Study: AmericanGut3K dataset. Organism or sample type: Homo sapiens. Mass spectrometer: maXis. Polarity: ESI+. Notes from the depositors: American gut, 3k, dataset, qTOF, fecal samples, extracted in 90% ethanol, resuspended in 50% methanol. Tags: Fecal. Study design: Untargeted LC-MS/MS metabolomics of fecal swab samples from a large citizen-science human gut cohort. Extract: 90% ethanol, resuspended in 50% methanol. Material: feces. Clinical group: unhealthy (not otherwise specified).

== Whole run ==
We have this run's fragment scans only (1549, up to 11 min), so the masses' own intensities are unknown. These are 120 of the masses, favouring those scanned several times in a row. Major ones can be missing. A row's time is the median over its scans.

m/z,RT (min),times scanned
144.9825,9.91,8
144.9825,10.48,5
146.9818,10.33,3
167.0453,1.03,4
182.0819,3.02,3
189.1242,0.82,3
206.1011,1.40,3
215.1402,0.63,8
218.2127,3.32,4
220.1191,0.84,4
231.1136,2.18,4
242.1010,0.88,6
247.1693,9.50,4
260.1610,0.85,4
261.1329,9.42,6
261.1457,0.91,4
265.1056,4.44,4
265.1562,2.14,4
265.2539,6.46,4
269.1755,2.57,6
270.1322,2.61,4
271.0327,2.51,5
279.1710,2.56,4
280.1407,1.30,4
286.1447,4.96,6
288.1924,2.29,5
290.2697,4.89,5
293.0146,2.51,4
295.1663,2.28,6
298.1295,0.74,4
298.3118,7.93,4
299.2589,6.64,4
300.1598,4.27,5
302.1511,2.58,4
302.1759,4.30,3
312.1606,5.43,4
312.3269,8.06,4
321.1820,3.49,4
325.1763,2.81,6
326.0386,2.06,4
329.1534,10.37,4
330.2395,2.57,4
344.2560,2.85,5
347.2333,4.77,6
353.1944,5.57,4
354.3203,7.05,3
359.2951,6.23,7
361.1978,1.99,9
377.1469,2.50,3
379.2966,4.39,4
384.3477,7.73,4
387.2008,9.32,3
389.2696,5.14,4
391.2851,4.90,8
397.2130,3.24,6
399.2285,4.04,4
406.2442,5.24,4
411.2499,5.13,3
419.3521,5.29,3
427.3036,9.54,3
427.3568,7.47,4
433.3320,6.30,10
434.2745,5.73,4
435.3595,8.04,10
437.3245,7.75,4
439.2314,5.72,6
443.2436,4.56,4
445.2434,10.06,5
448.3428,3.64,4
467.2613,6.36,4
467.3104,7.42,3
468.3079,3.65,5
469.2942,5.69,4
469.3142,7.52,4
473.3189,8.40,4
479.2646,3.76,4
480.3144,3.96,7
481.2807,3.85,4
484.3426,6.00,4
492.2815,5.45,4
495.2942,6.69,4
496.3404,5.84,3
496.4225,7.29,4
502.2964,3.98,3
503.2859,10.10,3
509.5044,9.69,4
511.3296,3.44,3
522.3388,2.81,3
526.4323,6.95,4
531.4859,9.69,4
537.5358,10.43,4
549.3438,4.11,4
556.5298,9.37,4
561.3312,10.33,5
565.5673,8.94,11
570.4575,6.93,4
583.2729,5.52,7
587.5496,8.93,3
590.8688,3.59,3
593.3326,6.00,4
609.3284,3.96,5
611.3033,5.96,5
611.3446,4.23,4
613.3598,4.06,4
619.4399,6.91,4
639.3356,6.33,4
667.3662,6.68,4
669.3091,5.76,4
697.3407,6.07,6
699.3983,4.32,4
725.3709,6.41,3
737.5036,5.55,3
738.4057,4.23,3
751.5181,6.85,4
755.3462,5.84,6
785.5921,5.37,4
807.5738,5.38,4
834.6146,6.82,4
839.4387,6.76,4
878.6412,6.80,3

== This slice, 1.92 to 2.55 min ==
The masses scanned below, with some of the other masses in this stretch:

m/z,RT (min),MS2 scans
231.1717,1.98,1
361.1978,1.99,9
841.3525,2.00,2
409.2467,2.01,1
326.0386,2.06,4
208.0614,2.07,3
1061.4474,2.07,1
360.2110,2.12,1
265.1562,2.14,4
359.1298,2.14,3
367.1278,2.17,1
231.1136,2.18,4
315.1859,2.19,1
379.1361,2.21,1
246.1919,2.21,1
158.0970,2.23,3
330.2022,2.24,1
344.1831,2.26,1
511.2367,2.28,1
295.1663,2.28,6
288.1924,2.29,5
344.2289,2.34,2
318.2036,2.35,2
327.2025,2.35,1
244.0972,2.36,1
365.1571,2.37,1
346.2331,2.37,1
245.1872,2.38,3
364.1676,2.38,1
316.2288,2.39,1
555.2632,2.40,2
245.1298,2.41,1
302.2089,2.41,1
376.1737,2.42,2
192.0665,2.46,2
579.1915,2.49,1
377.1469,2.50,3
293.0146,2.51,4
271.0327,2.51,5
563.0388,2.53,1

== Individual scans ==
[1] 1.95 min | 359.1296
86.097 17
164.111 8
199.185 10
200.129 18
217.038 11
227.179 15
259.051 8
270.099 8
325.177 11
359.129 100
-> Low-mass fragments fit 86.097 C5H12N+.

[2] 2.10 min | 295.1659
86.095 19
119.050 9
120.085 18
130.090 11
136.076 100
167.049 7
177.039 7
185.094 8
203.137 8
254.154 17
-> [M+H]+ of C15H22N2O4; a weak lead is H-Tyr-Leu-OH, CC(C)CC(NC(=O)C(N)Cc1ccc(O)cc1)C(=O)O or something close to it. Estimated probability 0.58.
Chance of each structure for C15H22N2O4 [M+H]+: H-Tyr-Leu-OH, CC(C)CC(NC(=O)C(N)Cc1ccc(O)cc1)C(=O)O (20%) | H-Leu-Tyr-OH, CC(C)CC(N)C(=O)NC(Cc1ccc(O)cc1)C(=O)O (7%) | H-Tyr-Ile-OH, CCC(C)C(NC(=O)C(N)Cc1ccc(O)cc1)C(=O)O (6%) | none of these (67%)
Peak assignments: 119.050 C8H7O+ | 136.076 C8H10NO+ | 167.049 C12H7O+

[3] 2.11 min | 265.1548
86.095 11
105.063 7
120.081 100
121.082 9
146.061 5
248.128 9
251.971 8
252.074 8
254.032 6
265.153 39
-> Ion C14H21N2O3+, likely [M+H]+ of C14H20N2O3; structure open. Estimated probability 0.88.
Peak assignments: 86.095 C5H12N+ | 120.081 C8H10N+ | 248.128 C14H18NO3+ (loss of NH3) | 265.153 C14H21N2O3+ (precursor)

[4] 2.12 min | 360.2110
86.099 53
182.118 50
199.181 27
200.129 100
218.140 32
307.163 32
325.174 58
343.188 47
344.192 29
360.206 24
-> Best ion formula, uncertain: C16H30N3O6+. A better scan would help confirm this. Estimated probability 0.70.
Chance of each structure for C16H29N3O6 [M+H]+: Leu-Leu-Asp, CC(C)CC(N)C(=O)NC(CC(C)C)C(=O)NC(CC(=O)O)C(=O)O (6%) | Leu-Asp-Leu, CC(C)CC(N)C(=O)NC(CC(=O)O)C(=O)NC(CC(C)C)C(=O)O (3%) | Ile-Leu-Asp, CCC(C)C(N)C(=O)NC(CC(C)C)C(=O)NC(CC(=O)O)C(=O)O (3%) | none of these (88%)
Peak assignments: 182.118 C10H16NO2+ | 199.181 C11H23N2O+ | 200.129 C10H18NO3+ | 218.140 C13H18N2O+• | 307.163 C16H23N2O4+ (loss of 2 H2O + NH3) | 325.174 C16H25N2O5+ (loss of H2O + NH3) | 343.188 C16H27N2O6+ (loss of NH3) | 344.192 C16H28N2O6+•

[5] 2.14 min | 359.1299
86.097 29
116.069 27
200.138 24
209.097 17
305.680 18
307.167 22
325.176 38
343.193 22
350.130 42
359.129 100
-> Low-mass fragments fit 86.097 C5H12N+.

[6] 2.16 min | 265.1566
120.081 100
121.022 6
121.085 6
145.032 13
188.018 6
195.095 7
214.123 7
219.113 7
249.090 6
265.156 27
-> Ion C14H21N2O3+, likely [M+H]+ of C14H20N2O3; structure open. A better scan would help confirm this. Estimated probability 0.82.
Peak assignments: 120.081 C8H10N+ | 219.113 C12H15N2O2+ (loss of C2H6O) | 265.156 C14H21N2O3+ (precursor)

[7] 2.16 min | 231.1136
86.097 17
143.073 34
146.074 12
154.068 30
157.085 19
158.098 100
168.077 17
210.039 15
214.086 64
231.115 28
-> Composition C13H15N2O2+; not identified further. A better scan would help confirm this.

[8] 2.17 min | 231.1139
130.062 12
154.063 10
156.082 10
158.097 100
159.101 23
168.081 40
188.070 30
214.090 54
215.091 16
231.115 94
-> Losses from the precursor: C2H5NO2 to 156.082.

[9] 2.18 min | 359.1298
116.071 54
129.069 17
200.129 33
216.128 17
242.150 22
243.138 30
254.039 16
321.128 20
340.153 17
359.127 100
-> Low-mass fragments fit 129.069 C10H9+, 116.071 C5H10NO2+.

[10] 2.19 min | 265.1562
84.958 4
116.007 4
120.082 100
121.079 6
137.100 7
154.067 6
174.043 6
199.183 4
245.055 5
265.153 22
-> Composition C14H21N2O3+; not identified further. A better scan would help confirm this.

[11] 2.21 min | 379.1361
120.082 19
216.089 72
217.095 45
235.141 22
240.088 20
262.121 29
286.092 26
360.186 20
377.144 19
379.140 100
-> No annotation.

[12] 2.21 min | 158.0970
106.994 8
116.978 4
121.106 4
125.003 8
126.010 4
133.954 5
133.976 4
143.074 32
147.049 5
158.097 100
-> Best ion formula, uncertain: C11H12N+.

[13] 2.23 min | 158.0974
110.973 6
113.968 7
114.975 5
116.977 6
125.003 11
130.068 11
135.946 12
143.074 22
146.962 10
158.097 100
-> Composition C11H12N+; not identified further. A better scan would help confirm this.

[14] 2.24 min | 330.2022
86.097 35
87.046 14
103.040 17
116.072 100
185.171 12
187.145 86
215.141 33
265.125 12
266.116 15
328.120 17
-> Best ion formula, uncertain: C15H28N3O5+. A better scan would help confirm this.

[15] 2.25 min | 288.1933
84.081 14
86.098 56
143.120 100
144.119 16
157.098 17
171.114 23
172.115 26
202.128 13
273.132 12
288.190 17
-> Best ion formula, uncertain: C13H26N3O4+. A better scan would help confirm this. Much of the strong signal is not assigned to this ion.

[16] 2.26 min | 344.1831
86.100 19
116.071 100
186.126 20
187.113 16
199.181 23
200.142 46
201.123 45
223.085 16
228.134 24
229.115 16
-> Best ion formula, uncertain: C15H26N3O6+. A better scan would help confirm this.

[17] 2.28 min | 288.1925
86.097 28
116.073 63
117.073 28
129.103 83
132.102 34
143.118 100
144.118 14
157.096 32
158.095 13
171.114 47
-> Best ion formula, uncertain: C13H26N3O4+. A better scan would help confirm this.

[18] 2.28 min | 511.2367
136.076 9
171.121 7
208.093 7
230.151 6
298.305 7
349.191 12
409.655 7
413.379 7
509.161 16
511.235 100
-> Best ion formula, uncertain: C20H40NaO13+. This ion alone may not settle the call.

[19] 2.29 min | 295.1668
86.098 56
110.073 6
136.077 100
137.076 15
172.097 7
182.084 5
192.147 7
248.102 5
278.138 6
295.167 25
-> Composition C15H23N2O4+; not identified further. A better scan would help confirm this.

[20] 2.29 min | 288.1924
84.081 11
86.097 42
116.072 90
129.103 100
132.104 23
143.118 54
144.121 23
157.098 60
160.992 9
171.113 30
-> Composition C13H26N3O4+; not identified further. A better scan would help confirm this.

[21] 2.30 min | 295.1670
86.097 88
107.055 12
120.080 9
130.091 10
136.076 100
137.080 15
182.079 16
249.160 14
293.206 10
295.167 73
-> Low-mass fragments fit 136.076 C8H10NO+, 120.080 C8H10N+.

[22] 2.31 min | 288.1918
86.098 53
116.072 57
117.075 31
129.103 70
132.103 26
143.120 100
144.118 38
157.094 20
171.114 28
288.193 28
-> Ion C13H26N3O4+, likely [M+H]+ of C13H25N3O4; structure open. Much of the strong signal is not assigned to this ion.

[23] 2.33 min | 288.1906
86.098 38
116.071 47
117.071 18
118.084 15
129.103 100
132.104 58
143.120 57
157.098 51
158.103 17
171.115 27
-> Composition C13H26N3O4+; not identified further. A better scan would help confirm this.

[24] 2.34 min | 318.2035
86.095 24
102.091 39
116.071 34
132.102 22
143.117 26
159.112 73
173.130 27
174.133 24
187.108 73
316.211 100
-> Ion C14H28N3O5+, likely [M+H]+ of C14H27N3O5; structure open. A better scan would help confirm this. Estimated probability 0.72.
Chance of each structure for C14H27N3O5 [M+H]+: Ser-Val-Ile, CCC(C)C(NC(=O)C(NC(=O)C(N)CO)C(C)C)C(=O)O (15%) | Ser-Val-Leu, CC(C)CC(NC(=O)C(NC(=O)C(N)CO)C(C)C)C(=O)O (10%) | Leu-Ser-Val, CC(C)CC(N)C(=O)NC(CO)C(=O)NC(C(=O)O)C(C)C (4%) | Ser-Leu-Val, CC(C)CC(NC(=O)C(N)CO)C(=O)NC(C(=O)O)C(C)C (3%) | none of these (68%)
Peak assignments: 86.095 C5H12N+ | 102.091 C5H12NO+ | 116.071 C5H10NO2+ | 132.102 C6H14NO2+ | 143.117 C7H15N2O+ | 159.112 C7H15N2O2+ | 187.108 C8H15N2O3+

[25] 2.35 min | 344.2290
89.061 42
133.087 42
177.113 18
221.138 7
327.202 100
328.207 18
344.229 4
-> [M+NH4]+ of C14H30O8, probably heptaethylene glycol, OCCOCCOCCOCCOCCOCCOCCO. Estimated probability 0.89. Likely class: Organooxygen compounds. A better scan would help confirm this.
Chance of each structure for C14H30O8 [M+NH4]+: heptaethylene glycol, OCCOCCOCCOCCOCCOCCOCCO (89%) | none of these (11%)
Peak assignments: 177.113 C8H17O4+ from *CCOCCOCCOCCO | 327.202 C14H31O8+ (loss of NH3) | 344.229 C14H34NO8+ (precursor)

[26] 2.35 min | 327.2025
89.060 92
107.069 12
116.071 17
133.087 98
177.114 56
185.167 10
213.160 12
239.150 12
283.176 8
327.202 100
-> Comes out with scan 25, and together they fit one molecule, C14H30O8, as [M+NH4]+ there and [M+H]+ here. [M+H]+ of C14H30O8: heptaethylene glycol, OCCOCCOCCOCCOCCOCCOCCO. Estimated probability 0.93.
Chance of each structure for C14H30O8 [M+H]+: heptaethylene glycol, OCCOCCOCCOCCOCCOCCOCCO (93%) | none of these (7%)
Peak assignments: 89.060 C4H9O2+ from *CCOCCO | 107.069 C4H11O3+ from *OCCOCCO | 133.087 C6H13O3+ from *CCOCCOCCO | 239.150 C10H23O6+ from *OCCOCCOCCOCCOCCO | 283.176 C12H27O7+ (loss of C2H4O) | 327.202 C14H31O8+ (precursor)

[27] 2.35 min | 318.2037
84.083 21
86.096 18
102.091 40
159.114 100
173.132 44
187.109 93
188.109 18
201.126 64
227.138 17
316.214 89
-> Best ion formula, uncertain: C14H28N3O5+. A better scan would help confirm this.

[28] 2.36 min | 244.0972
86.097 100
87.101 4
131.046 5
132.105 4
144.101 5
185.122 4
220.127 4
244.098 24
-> Best ion formula, uncertain: C14H14NO3+. A better scan would help confirm this.

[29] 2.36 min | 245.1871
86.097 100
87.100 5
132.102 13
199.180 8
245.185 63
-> Ion C12H25N2O3+, likely [M+H]+ of C12H24N2O3; structure open. Estimated probability 0.81. Likely class: Carboxylic acids and derivatives. A better scan would help confirm this.
Chance of each structure for C12H24N2O3 [M+H]+: Leucylleucine, CC(C)CC(N)C(=O)NC(CC(C)C)C(=O)O (21%) | H-Leu-Ile-OH, CCC(C)C(NC(=O)C(N)CC(C)C)C(=O)O (6%) | H-Ile-Leu-OH, CCC(C)C(N)C(=O)NC(CC(C)C)C(=O)O (4%) | none of these (69%)
Peak assignments: 86.097 C5H12N+ | 132.102 C6H14NO2+ | 199.180 C11H23N2O+ (loss of CH2O2) | 245.185 C12H25N2O3+ (precursor)

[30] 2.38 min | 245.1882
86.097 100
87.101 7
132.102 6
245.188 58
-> Low-mass fragments fit 86.097 C5H12N+.

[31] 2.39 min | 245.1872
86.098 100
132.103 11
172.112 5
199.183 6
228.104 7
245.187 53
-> Composition C12H25N2O3+; not identified further. A better scan would help confirm this.

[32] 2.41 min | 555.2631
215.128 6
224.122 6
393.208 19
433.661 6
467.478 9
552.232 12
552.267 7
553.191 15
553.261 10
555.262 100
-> Best ion formula, uncertain: C22H44NaO14+. A better scan would help confirm this.

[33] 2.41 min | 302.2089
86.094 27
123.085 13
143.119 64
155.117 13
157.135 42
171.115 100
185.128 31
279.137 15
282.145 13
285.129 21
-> Best ion formula, uncertain: C14H28N3O4+. A better scan would help confirm this. Much of the strong signal is not assigned to this ion.

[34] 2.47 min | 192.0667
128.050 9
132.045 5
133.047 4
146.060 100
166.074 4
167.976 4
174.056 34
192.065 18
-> [M+H]+ of C10H9NO3, probably (2-oxo-2,3-dihydro-1H-indol-3-yl)acetic acid, O=C(O)CC1C(O)=Nc2ccccc21. Estimated probability 0.77.
Chance of each structure for C10H9NO3 [M+H]+: (2-oxo-2,3-dihydro-1H-indol-3-yl)acetic acid, O=C(O)CC1C(O)=Nc2ccccc21 (77%) | 4-hydroxy-1,2-dihydroquinoline-2-carboxylic acid, O=C(O)C1C=C(O)c2ccccc2N1 (3%) | none of these (20%)
Peak assignments: 128.050 C9H6N+ (loss of CH2O2 + H2O) | 132.045 C8H6NO+ from *C1C(O)=Nc2ccccc21 | 146.060 C9H8NO+ (loss of CH2O2) | 174.056 C10H8NO2+ (loss of H2O) | 192.065 C10H10NO3+ (precursor)

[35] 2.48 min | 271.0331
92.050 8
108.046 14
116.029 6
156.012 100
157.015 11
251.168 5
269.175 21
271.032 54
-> Tentatively sulfamethizole, Cc1nnc(NS(=O)(=O)c2ccc(N)cc2)s1 (C9H10N4O2S2, [M+H]+). A better scan would help confirm this. Estimated probability 0.60.
Chance of each structure for C9H10N4O2S2 [M+H]+: sulfamethizole, Cc1nnc(NS(=O)(=O)c2ccc(N)cc2)s1 (60%) | none of these (40%)
Peak assignments: 92.050 C6H6N+ | 156.012 C6H6NO2S+ | 271.032 C9H11N4O2S2+ (precursor)

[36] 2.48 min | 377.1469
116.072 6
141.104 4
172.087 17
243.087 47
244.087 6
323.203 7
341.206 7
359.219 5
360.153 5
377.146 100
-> Tentatively Riboflavin, Cc1cc2nc3c(=O)[nH]c(=O)nc-3n(CC(O)C(O)C(O)CO)c2cc1C (C17H20N4O6, [M+H]+). Estimated probability 0.58. Likely class: Pteridines and derivatives.
Chance of each structure for C17H20N4O6 [M+H]+: Riboflavin, Cc1cc2nc3c(=O)[nH]c(=O)nc-3n(CC(O)C(O)C(O)CO)c2cc1C (58%) | Cc1ccc2c(nc3c(=O)[nH]c(=O)nc-3n2CC(O)C(O)C(O)CO)c1C (4%) | none of these (38%)
Peak assignments: 172.087 C10H10N3+ | 244.087 C16H10N3+ | 377.146 C17H21N4O6+ (precursor)

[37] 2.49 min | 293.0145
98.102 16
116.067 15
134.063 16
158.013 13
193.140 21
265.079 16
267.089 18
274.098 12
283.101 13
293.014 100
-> Appears at about the same time as scan 35, and the two masses fit one molecule, C9H10N4O2S2, as [M+H]+ there and [M+Na]+ here. So this ion is probably C9H10N4NaO2S2+.

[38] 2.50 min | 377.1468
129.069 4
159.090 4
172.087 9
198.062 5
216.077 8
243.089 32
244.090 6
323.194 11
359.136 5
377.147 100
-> [M+H]+ of C17H20N4O6, probably Riboflavin, Cc1cc2nc3c(=O)[nH]c(=O)nc-3n(CC(O)C(O)C(O)CO)c2cc1C. Estimated probability 0.78.
Chance of each structure for C17H20N4O6 [M+H]+: Riboflavin, Cc1cc2nc3c(=O)[nH]c(=O)nc-3n(CC(O)C(O)C(O)CO)c2cc1C (78%) | Cc1ccc2c(nc3c(=O)[nH]c(=O)nc-3n2CC(O)C(O)C(O)CO)c1C (7%) | Cc1cc2nc3[nH]c(=O)n(CC(O)C(O)C(O)CO)c(=O)c3nc2cc1C (4%) | Cc1ccc2nc3c(=O)[nH]c(=O)nc-3n(CC(O)C(O)C(O)CO)c2c1C (3%) | none of these (8%)
Peak assignments: 129.069 C10H9+ | 172.087 C10H10N3+ | 198.062 C8H10N2O4+• | 216.077 C11H10N3O2+ | 243.089 C14H13NO3+• | 359.136 C17H19N4O5+ (loss of H2O) | 377.147 C17H21N4O6+ (precursor)

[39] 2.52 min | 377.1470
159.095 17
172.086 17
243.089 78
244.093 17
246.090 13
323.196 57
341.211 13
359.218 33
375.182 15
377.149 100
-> No confident match or formula.

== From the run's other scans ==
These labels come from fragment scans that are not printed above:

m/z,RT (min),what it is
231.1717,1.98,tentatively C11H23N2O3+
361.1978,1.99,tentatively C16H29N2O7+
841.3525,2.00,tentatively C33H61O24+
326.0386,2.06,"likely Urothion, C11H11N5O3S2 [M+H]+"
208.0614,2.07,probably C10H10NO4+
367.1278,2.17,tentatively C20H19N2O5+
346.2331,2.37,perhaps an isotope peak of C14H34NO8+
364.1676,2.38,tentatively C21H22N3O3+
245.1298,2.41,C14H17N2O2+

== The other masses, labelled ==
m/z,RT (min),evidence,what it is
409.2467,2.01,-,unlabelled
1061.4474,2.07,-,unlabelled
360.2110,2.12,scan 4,tentatively C16H30N3O6+
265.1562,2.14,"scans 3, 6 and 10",probably C14H20N2O3 [M+H]+
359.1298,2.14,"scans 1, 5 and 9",unlabelled
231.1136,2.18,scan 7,probably C13H15N2O2+
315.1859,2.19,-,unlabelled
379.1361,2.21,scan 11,unlabelled
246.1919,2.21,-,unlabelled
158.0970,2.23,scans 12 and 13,tentatively C11H12N+
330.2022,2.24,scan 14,tentatively C15H28N3O5+
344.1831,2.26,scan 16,tentatively C15H26N3O6+
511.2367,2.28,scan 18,tentatively C20H40NaO13+
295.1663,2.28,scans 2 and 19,"tentatively H-Tyr-Leu-OH or an isomer, C15H22N2O4 [M+H]+"
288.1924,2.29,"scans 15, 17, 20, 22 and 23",probably C13H25N3O4 [M+H]+ (the spectrum may be mixed)
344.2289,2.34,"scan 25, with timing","probably [M+NH4]+ of the molecule that gives 327.2025 (heptaethylene glycol), usually a lab contaminant"
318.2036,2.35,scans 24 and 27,probably C14H27N3O5 [M+H]+
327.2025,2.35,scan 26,"heptaethylene glycol, C14H30O8 [M+H]+, usually a lab contaminant"
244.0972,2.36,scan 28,tentatively C14H14NO3+
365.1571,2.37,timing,"probably [M+K]+ of the molecule that gives 327.2025 (heptaethylene glycol), usually a lab contaminant"
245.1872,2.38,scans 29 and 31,probably C12H24N2O3 [M+H]+
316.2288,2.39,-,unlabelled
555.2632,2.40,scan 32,tentatively C22H44NaO14+
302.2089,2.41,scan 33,tentatively C14H28N3O4+ (the spectrum may be mixed)
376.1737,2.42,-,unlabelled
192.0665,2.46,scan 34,"likely (2-oxo-2,3-dihydro-1H-indol-3-yl)acetic acid, C10H9NO3 [M+H]+"
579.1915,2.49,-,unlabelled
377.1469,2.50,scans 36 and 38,"likely Riboflavin, C17H20N4O6 [M+H]+"
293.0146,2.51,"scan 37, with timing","probably [M+Na]+ of the molecule that gives 271.0327 (tentatively sulfamethizole), often an added standard"
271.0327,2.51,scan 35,"tentatively sulfamethizole, C9H10N4O2S2 [M+H]+, often an added standard"
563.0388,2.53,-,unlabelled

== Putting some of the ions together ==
- At 2.35 min, 3 masses probably come from one molecule, heptaethylene glycol (C14H30O8), usually a lab contaminant: 327.2025 [M+H]+, 344.2289 [M+NH4]+ and 365.1571 [M+K]+.
- At 2.51 min, 2 masses probably come from one molecule, tentatively sulfamethizole (C9H10N4O2S2), often an added standard: 271.0327 [M+H]+ and 293.0146 [M+Na]+.